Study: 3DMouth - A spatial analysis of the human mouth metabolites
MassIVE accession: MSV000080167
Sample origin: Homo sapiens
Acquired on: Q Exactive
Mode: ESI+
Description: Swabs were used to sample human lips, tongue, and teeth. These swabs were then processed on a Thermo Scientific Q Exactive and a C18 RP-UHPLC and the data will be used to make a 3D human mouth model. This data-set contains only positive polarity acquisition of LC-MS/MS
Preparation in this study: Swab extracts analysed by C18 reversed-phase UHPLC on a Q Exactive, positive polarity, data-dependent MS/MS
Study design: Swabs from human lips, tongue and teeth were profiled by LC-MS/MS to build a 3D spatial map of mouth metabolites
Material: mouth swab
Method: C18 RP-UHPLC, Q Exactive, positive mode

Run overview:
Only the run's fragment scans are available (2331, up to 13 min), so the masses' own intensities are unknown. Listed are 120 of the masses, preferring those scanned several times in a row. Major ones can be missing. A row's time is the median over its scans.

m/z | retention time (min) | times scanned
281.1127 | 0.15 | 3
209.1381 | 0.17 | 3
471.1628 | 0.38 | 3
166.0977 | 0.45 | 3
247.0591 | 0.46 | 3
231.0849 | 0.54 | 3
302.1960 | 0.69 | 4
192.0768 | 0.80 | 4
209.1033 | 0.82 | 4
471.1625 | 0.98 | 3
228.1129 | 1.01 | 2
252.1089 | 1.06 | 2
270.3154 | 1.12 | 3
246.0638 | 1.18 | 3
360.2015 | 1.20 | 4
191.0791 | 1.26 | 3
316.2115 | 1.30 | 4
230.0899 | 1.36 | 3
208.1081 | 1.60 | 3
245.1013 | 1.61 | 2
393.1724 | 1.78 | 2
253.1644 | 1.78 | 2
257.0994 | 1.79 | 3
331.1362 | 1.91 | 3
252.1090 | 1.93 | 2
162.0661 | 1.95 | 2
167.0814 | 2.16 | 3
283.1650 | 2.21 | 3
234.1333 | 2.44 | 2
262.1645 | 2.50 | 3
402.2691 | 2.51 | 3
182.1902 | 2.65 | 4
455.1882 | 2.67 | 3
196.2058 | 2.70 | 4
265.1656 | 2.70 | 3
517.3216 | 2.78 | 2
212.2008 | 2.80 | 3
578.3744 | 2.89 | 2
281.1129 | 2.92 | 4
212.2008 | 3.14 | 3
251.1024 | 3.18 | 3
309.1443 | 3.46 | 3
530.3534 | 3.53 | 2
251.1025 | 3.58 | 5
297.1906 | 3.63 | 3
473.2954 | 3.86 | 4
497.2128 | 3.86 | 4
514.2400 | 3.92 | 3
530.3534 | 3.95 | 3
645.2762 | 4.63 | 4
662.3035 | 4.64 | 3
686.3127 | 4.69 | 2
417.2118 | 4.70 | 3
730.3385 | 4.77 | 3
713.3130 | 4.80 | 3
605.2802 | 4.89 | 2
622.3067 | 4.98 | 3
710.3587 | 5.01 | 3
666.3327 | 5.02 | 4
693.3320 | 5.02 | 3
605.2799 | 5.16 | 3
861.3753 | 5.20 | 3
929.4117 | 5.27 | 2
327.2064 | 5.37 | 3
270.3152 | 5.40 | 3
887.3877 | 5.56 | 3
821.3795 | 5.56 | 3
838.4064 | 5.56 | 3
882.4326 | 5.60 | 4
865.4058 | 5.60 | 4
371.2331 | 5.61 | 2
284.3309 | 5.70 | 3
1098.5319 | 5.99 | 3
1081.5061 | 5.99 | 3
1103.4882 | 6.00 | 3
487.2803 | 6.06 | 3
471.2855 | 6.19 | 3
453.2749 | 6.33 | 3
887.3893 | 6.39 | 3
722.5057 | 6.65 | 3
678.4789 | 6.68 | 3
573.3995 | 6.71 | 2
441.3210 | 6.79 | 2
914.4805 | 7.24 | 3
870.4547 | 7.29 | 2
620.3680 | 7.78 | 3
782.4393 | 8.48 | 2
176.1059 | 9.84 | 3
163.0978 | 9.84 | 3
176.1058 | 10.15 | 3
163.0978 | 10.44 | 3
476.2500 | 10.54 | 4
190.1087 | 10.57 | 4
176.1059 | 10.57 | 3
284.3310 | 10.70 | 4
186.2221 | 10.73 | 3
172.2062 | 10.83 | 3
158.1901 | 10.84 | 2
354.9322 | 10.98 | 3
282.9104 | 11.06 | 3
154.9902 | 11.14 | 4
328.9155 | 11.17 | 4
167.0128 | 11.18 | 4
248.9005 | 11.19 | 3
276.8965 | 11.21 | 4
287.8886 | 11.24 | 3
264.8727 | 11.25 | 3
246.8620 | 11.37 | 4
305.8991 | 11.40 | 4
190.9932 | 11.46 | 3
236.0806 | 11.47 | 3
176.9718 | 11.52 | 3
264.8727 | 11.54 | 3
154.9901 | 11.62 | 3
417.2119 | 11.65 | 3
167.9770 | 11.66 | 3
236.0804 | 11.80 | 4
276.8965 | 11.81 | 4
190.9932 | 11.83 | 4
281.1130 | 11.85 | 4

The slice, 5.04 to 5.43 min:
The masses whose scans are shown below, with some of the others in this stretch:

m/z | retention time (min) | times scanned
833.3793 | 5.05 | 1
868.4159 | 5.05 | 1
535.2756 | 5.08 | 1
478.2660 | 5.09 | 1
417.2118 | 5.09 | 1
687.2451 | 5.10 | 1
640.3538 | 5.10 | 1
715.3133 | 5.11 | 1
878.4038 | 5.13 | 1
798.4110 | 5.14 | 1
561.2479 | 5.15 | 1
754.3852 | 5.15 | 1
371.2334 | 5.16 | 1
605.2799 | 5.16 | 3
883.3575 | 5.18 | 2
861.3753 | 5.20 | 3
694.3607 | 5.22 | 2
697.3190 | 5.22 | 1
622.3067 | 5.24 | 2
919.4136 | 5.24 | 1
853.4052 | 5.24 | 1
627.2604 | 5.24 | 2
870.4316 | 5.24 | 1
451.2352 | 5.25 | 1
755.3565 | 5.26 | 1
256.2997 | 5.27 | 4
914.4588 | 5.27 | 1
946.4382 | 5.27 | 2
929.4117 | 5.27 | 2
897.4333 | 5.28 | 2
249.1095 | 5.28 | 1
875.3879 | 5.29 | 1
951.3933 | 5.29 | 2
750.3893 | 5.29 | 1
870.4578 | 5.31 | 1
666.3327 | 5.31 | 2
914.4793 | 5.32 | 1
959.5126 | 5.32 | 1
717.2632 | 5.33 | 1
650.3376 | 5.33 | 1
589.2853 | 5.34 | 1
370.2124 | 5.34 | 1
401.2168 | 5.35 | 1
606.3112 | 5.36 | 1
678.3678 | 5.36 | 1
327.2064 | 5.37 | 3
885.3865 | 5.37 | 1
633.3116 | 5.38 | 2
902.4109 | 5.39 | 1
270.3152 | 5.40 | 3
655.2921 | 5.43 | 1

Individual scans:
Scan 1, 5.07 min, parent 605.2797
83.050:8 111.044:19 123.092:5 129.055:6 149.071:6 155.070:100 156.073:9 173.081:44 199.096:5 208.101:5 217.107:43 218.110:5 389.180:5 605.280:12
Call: Likely formula C28H44O14 ([M+H]+, ion C28H45O14+). (p = 0.71).
Annotated peaks: 83.050 C5H7O+; 111.044 C6H7O2+; 129.055 C6H9O3+; 173.081 C8H13O4+; 199.096 C10H15O4+; 217.107 C10H17O5+; 389.180 C18H29O9+; 605.280 C28H45O14+ (precursor)

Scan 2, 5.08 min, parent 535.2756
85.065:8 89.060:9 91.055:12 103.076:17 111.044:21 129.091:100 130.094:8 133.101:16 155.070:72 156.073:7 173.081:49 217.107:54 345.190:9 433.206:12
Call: Fragments with one fitting formula: 89.060 C4H9O2+. Formula candidates: C25H43O12+, score 0.22.

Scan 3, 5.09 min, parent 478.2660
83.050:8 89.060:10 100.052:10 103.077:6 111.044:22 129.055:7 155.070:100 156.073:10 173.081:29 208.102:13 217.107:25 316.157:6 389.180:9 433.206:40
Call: Neutral losses: C2H7N to 433.206. Fragments with one fitting formula: 89.060 C4H9O2+.

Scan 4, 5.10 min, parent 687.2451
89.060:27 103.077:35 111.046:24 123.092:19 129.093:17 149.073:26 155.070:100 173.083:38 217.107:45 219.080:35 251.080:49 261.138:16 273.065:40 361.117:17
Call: Fragments with one fitting formula: 129.093 C7H13O2+, 89.060 C4H9O2+. Formula candidates: C26H43N2O19+, score 0.16.

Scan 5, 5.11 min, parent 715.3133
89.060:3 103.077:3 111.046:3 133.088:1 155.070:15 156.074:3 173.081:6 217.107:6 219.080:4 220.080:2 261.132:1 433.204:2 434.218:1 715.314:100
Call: Likely formula C32H52O16 ([M+Na]+, ion C32H52NaO16+). (p = 0.90). Class: Carboxylic acids and derivatives. Another ion of the same compound would help confirm this.
Annotated peaks: 89.060 C4H9O2+; 103.077 C5H11O2+; 111.046 C6H7O2+; 715.314 C32H52NaO16+ (precursor)

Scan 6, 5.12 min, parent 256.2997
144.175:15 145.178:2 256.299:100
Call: The ion is C17H38N+. (p = 1.00). Class: Organonitrogen compounds.
Annotated peaks: 144.175 C9H22N+ loss of C8H16; 256.299 C17H38N+ (precursor)

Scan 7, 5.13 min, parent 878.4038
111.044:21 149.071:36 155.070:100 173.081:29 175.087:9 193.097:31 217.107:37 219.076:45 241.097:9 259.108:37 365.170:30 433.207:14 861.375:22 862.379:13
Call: Best ion formula, uncertain: C41H60N5O16+. (p = 0.58).
Annotated peaks: 111.044 C6H7O2+; 149.071 C8H9N2O+; 173.081 C8H13O4+; 193.097 C10H13N2O2+; 219.076 C11H11N2O3+; 241.097 C14H13N2O2+; 259.108 C14H15N2O3+; 861.375 C41H57N4O16+ loss of NH3; 862.379 C40H56N5O16+ loss of CH4

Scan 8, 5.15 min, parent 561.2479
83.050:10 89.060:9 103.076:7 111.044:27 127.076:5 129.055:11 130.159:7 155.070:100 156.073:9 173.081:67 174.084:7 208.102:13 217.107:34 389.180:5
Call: Best ion formula, uncertain: C24H42NaO13+. Another ion of the same compound would help confirm this. (p = 0.61).
Annotated peaks: 83.050 C5H7O+; 89.060 C4H9O2+; 103.076 C5H11O2+; 111.044 C6H7O2+; 127.076 C7H11O2+; 129.055 C6H9O3+

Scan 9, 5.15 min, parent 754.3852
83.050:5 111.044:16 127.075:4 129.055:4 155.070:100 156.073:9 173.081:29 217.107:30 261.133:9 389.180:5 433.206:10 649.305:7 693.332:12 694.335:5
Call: Likely formula C34H56O17 ([M+NH4]+, ion C34H60NO17+). (p = 0.84).
Annotated peaks: 83.050 C5H7O+; 111.044 C6H7O2+; 127.075 C7H11O2+; 129.055 C6H9O3+; 173.081 C8H13O4+; 217.107 C10H17O5+; 261.133 C12H21O6+; 433.206 C20H33O10+; 649.305 C30H49O15+ loss of C4H11NO2; 693.332 C32H53O16+ loss of C2H7NO

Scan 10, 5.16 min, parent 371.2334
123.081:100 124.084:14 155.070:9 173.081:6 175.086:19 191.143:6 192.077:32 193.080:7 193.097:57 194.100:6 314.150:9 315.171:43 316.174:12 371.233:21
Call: Likely formula C22H30N2O3 ([M+H]+, ion C22H31N2O3+). A better scan would help confirm this. (p = 0.82).
Annotated peaks: 123.081 C8H11O+; 175.086 C10H11N2O+ loss of C12H20O2; 191.143 C13H19O+ loss of C9H12N2O2; 193.097 C10H13N2O2+ loss of C12H18O; 315.171 C18H23N2O3+ loss of C4H8; 371.233 C22H31N2O3+ (precursor)

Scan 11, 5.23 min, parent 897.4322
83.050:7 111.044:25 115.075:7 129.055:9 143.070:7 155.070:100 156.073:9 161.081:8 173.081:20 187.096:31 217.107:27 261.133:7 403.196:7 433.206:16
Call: Best ion formula, uncertain: C41H69O21+. Another ion of the same compound would help confirm this. (p = 0.76).
Annotated peaks: 83.050 C5H7O+; 111.044 C6H7O2+; 115.075 C6H11O2+; 129.055 C6H9O3+; 143.070 C7H11O3+; 161.081 C7H13O4+; 173.081 C8H13O4+; 187.096 C9H15O4+; 217.107 C10H17O5+; 261.133 C12H21O6+

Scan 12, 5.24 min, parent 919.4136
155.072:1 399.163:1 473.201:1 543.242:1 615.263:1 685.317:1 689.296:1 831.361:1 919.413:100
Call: Likely formula C41H68O21 ([M+Na]+, ion C41H68NaO21+). Another ion of the same compound would help confirm this. (p = 0.83).
Annotated peaks: 685.317 C26H53O20+; 689.296 C30H50NaO16+; 919.413 C41H68NaO21+ (precursor)

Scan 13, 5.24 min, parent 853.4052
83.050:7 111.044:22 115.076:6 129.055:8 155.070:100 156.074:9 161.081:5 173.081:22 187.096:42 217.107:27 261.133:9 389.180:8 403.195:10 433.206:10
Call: Best ion formula, uncertain: C39H65O20+. (p = 0.54).
Candidates for C39H64O20 [M+H]+, with the chance of each: COC(=O)CCCCC(=O)OCCOCCOC(=O)CCCCC(=O)OCCOCCOC(=O)CCCCC(=O)OCCOCCOC(=O)CCCCC(=O)OCCO (in silico), p=11%; not listed, p=89%
Annotated peaks: 83.050 C5H7O+; 111.044 C6H7O2+; 115.076 C6H11O2+; 129.055 C6H9O3+; 161.081 C7H13O4+; 173.081 C8H13O4+; 187.096 C9H15O4+; 217.107 C10H17O5+; 261.133 C12H21O6+

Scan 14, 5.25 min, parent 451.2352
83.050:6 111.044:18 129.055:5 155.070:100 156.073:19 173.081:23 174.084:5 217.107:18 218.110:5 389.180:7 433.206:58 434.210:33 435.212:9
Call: Likely formula C20H32O10 ([M+NH4]+, ion C20H36NO10+). (p = 0.90) Class: Carboxylic acids and derivatives. What was isolated is the M+1 isotope of that ion.

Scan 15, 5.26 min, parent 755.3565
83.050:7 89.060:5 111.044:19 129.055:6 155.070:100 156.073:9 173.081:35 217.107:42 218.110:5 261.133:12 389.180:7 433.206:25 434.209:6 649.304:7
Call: No annotation.

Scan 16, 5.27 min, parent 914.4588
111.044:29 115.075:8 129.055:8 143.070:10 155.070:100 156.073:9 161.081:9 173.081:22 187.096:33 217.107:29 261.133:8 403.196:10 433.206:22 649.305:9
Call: Comes out with scan 12, and the two masses fit one molecule, C41H68O21, as [M+Na]+ there and [M+NH4]+ here. That would make the ion C41H72NO21+.
Annotated peaks: 111.044 C6H7O2+; 115.075 C6H11O2+; 129.055 C6H9O3+; 143.070 C7H11O3+; 161.081 C7H13O4+; 173.081 C8H13O4+; 187.096 C9H15O4+; 217.107 C10H17O5+; 261.133 C12H21O6+; 649.305 C30H49O15+

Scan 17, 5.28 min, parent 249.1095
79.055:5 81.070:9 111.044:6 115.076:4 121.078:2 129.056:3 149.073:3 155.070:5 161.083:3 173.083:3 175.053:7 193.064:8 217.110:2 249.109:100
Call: Best ion formula, uncertain: C12H18NaO4+. A better scan would help confirm this. (p = 0.74).
Annotated peaks: 79.055 C6H7+ loss of C6H11NaO4; 81.070 C6H9+ loss of C6H9NaO4; 111.044 C6H7O2+ loss of C6H11NaO2; 115.076 C6H11O2+ loss of C6H7NaO2; 129.056 C6H9O3+ loss of C6H9NaO; 249.109 C12H18NaO4+ (precursor)

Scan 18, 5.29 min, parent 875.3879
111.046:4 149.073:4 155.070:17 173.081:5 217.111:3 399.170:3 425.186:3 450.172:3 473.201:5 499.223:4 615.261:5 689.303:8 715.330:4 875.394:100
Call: Likely formula C39H64O20 ([M+Na]+, ion C39H64NaO20+). Another ion of the same compound would help confirm this. (p = 0.72).
Annotated peaks: 111.046 C6H7O2+; 499.223 C24H35O11+; 875.394 C39H64NaO20+ (precursor)

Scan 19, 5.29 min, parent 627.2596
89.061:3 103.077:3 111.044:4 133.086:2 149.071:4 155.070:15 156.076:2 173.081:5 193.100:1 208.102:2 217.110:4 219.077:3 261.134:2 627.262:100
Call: This mass peaks at the same time as that of scan 1, and the two masses fit one molecule, C28H44O14, as [M+H]+ there and [M+Na]+ here. So this ion is probably C28H44NaO14+.
Annotated peaks: 89.061 C4H9O2+; 103.077 C5H11O2+; 111.044 C6H7O2+; 627.262 C28H44NaO14+ (precursor)

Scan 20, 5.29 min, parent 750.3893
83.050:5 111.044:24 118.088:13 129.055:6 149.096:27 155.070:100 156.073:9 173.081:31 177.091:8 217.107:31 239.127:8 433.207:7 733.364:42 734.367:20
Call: Neutral losses: NH3 to 733.364. Fragments with one fitting formula: 118.088 C5H12NO2+. Formula candidates: C35H60NO16+, score 0.47; C42H56NO11+, score 0.12; C48H52N3O5+, score 0.10.

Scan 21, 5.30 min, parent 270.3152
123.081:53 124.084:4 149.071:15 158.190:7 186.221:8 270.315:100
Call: The ion is C18H40N+.

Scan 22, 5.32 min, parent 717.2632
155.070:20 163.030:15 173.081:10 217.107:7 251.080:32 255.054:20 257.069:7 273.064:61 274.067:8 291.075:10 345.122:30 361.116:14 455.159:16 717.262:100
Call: Formula candidates: C38H41N2O12+, score 0.10.

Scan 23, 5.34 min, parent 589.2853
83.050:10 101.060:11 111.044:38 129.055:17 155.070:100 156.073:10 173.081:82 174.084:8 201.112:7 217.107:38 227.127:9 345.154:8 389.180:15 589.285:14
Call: Best ion formula, uncertain: C28H45O13+. (p = 0.85).
Annotated peaks: 83.050 C5H7O+; 101.060 C5H9O2+; 111.044 C6H7O2+; 129.055 C6H9O3+; 173.081 C8H13O4+; 201.112 C10H17O4+; 217.107 C10H17O5+; 227.127 C12H19O4+; 345.154 C16H25O8+; 389.180 C18H29O9+; 589.285 C28H45O13+ (precursor)

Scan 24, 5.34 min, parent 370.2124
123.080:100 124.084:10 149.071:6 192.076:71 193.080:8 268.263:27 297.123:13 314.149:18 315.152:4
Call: Likely formula C21H27N3O3 ([M+H]+, ion C21H28N3O3+). (p = 0.87).
Annotated peaks: 123.080 C8H11O+; 149.071 C8H9N2O+; 192.076 C9H10N3O2+ loss of C12H18O; 297.123 C17H17N2O3+ loss of C4H11N; 314.149 C17H20N3O3+ loss of C4H8

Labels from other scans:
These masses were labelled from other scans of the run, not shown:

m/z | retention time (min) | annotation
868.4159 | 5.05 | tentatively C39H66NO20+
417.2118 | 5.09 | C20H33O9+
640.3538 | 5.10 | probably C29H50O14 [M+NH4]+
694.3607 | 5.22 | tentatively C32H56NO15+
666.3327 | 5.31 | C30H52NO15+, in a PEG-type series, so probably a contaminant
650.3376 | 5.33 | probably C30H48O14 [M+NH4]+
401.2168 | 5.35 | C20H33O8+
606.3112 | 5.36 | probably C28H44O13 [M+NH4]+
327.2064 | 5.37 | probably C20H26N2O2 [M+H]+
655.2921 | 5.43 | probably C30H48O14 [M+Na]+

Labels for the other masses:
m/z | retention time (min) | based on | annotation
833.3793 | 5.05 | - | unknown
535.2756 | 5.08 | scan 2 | unknown
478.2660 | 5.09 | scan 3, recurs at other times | unknown (perhaps background, or a peak's tail)
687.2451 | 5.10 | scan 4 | unknown
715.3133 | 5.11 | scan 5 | probably C32H52O16 [M+Na]+
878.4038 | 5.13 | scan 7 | tentatively C41H60N5O16+
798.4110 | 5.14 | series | probably a PEG-type polymer or detergent, in a series with steps of C2H4O
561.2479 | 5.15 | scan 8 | tentatively C24H42NaO13+
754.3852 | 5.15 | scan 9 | probably C34H56O17 [M+NH4]+, in a PEG-type series, so probably a contaminant
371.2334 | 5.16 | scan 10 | probably C22H30N2O3 [M+H]+
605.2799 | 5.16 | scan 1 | probably C28H44O14 [M+H]+
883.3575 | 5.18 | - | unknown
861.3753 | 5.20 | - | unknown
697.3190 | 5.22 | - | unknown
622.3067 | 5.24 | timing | probably [M+NH4]+ of the molecule that gives 605.2799 (C28H44O14)
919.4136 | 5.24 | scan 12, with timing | probably [M+Na]+ of the molecule that gives 914.4588 (C41H68O21)
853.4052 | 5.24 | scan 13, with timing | probably [M+H]+ of the molecule that gives 875.3879 (C39H64O20)
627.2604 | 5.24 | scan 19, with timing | probably [M+Na]+ of the molecule that gives 605.2799 (C28H44O14)
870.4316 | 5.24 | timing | probably [M+NH4]+ of the molecule that gives 875.3879 (C39H64O20)
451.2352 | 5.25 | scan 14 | perhaps an isotope peak of C20H36NO10+
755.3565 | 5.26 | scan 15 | unknown
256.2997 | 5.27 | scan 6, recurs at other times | C17H38N+ (perhaps background, or a peak's tail)
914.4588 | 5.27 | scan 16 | probably C41H68O21 [M+NH4]+
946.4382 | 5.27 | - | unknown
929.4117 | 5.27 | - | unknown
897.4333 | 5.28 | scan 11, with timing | probably [M+H]+ of the molecule that gives 914.4588 (C41H68O21)
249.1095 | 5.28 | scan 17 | tentatively C12H18NaO4+
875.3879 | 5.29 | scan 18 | probably C39H64O20 [M+Na]+
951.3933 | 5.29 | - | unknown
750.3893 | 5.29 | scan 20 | unknown
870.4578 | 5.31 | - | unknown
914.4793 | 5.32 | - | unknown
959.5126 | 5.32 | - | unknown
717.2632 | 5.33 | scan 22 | unknown
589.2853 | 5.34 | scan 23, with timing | probably [M+H]+ of the molecule that gives 606.3112 (C28H44O13)
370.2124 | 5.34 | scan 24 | probably C21H27N3O3 [M+H]+
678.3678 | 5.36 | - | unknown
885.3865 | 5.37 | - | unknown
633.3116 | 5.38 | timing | probably [M+H]+ of the molecule that gives 650.3376 (C30H48O14)
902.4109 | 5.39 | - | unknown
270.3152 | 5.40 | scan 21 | probably C18H40N+

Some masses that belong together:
- At 5.16 min, 3 masses probably come from one molecule, C28H44O14: 605.2799 [M+H]+, 627.2604 [M+Na]+ and 622.3067 [M+NH4]+.
- At 5.27 min, 3 masses probably come from one molecule, C41H68O21: 914.4588 [M+NH4]+, 897.4333 [M+H]+ and 919.4136 [M+Na]+.
- At 5.29 min, 3 masses probably come from one molecule, C39H64O20: 875.3879 [M+Na]+, 853.4052 [M+H]+ and 870.4316 [M+NH4]+.
- At 5.33 min, 2 masses probably come from one molecule, C30H48O14: 650.3376 [M+NH4]+ and 633.3116 [M+H]+.
- At 5.36 min, 2 masses probably come from one molecule, C28H44O13: 606.3112 [M+NH4]+ and 589.2853 [M+H]+.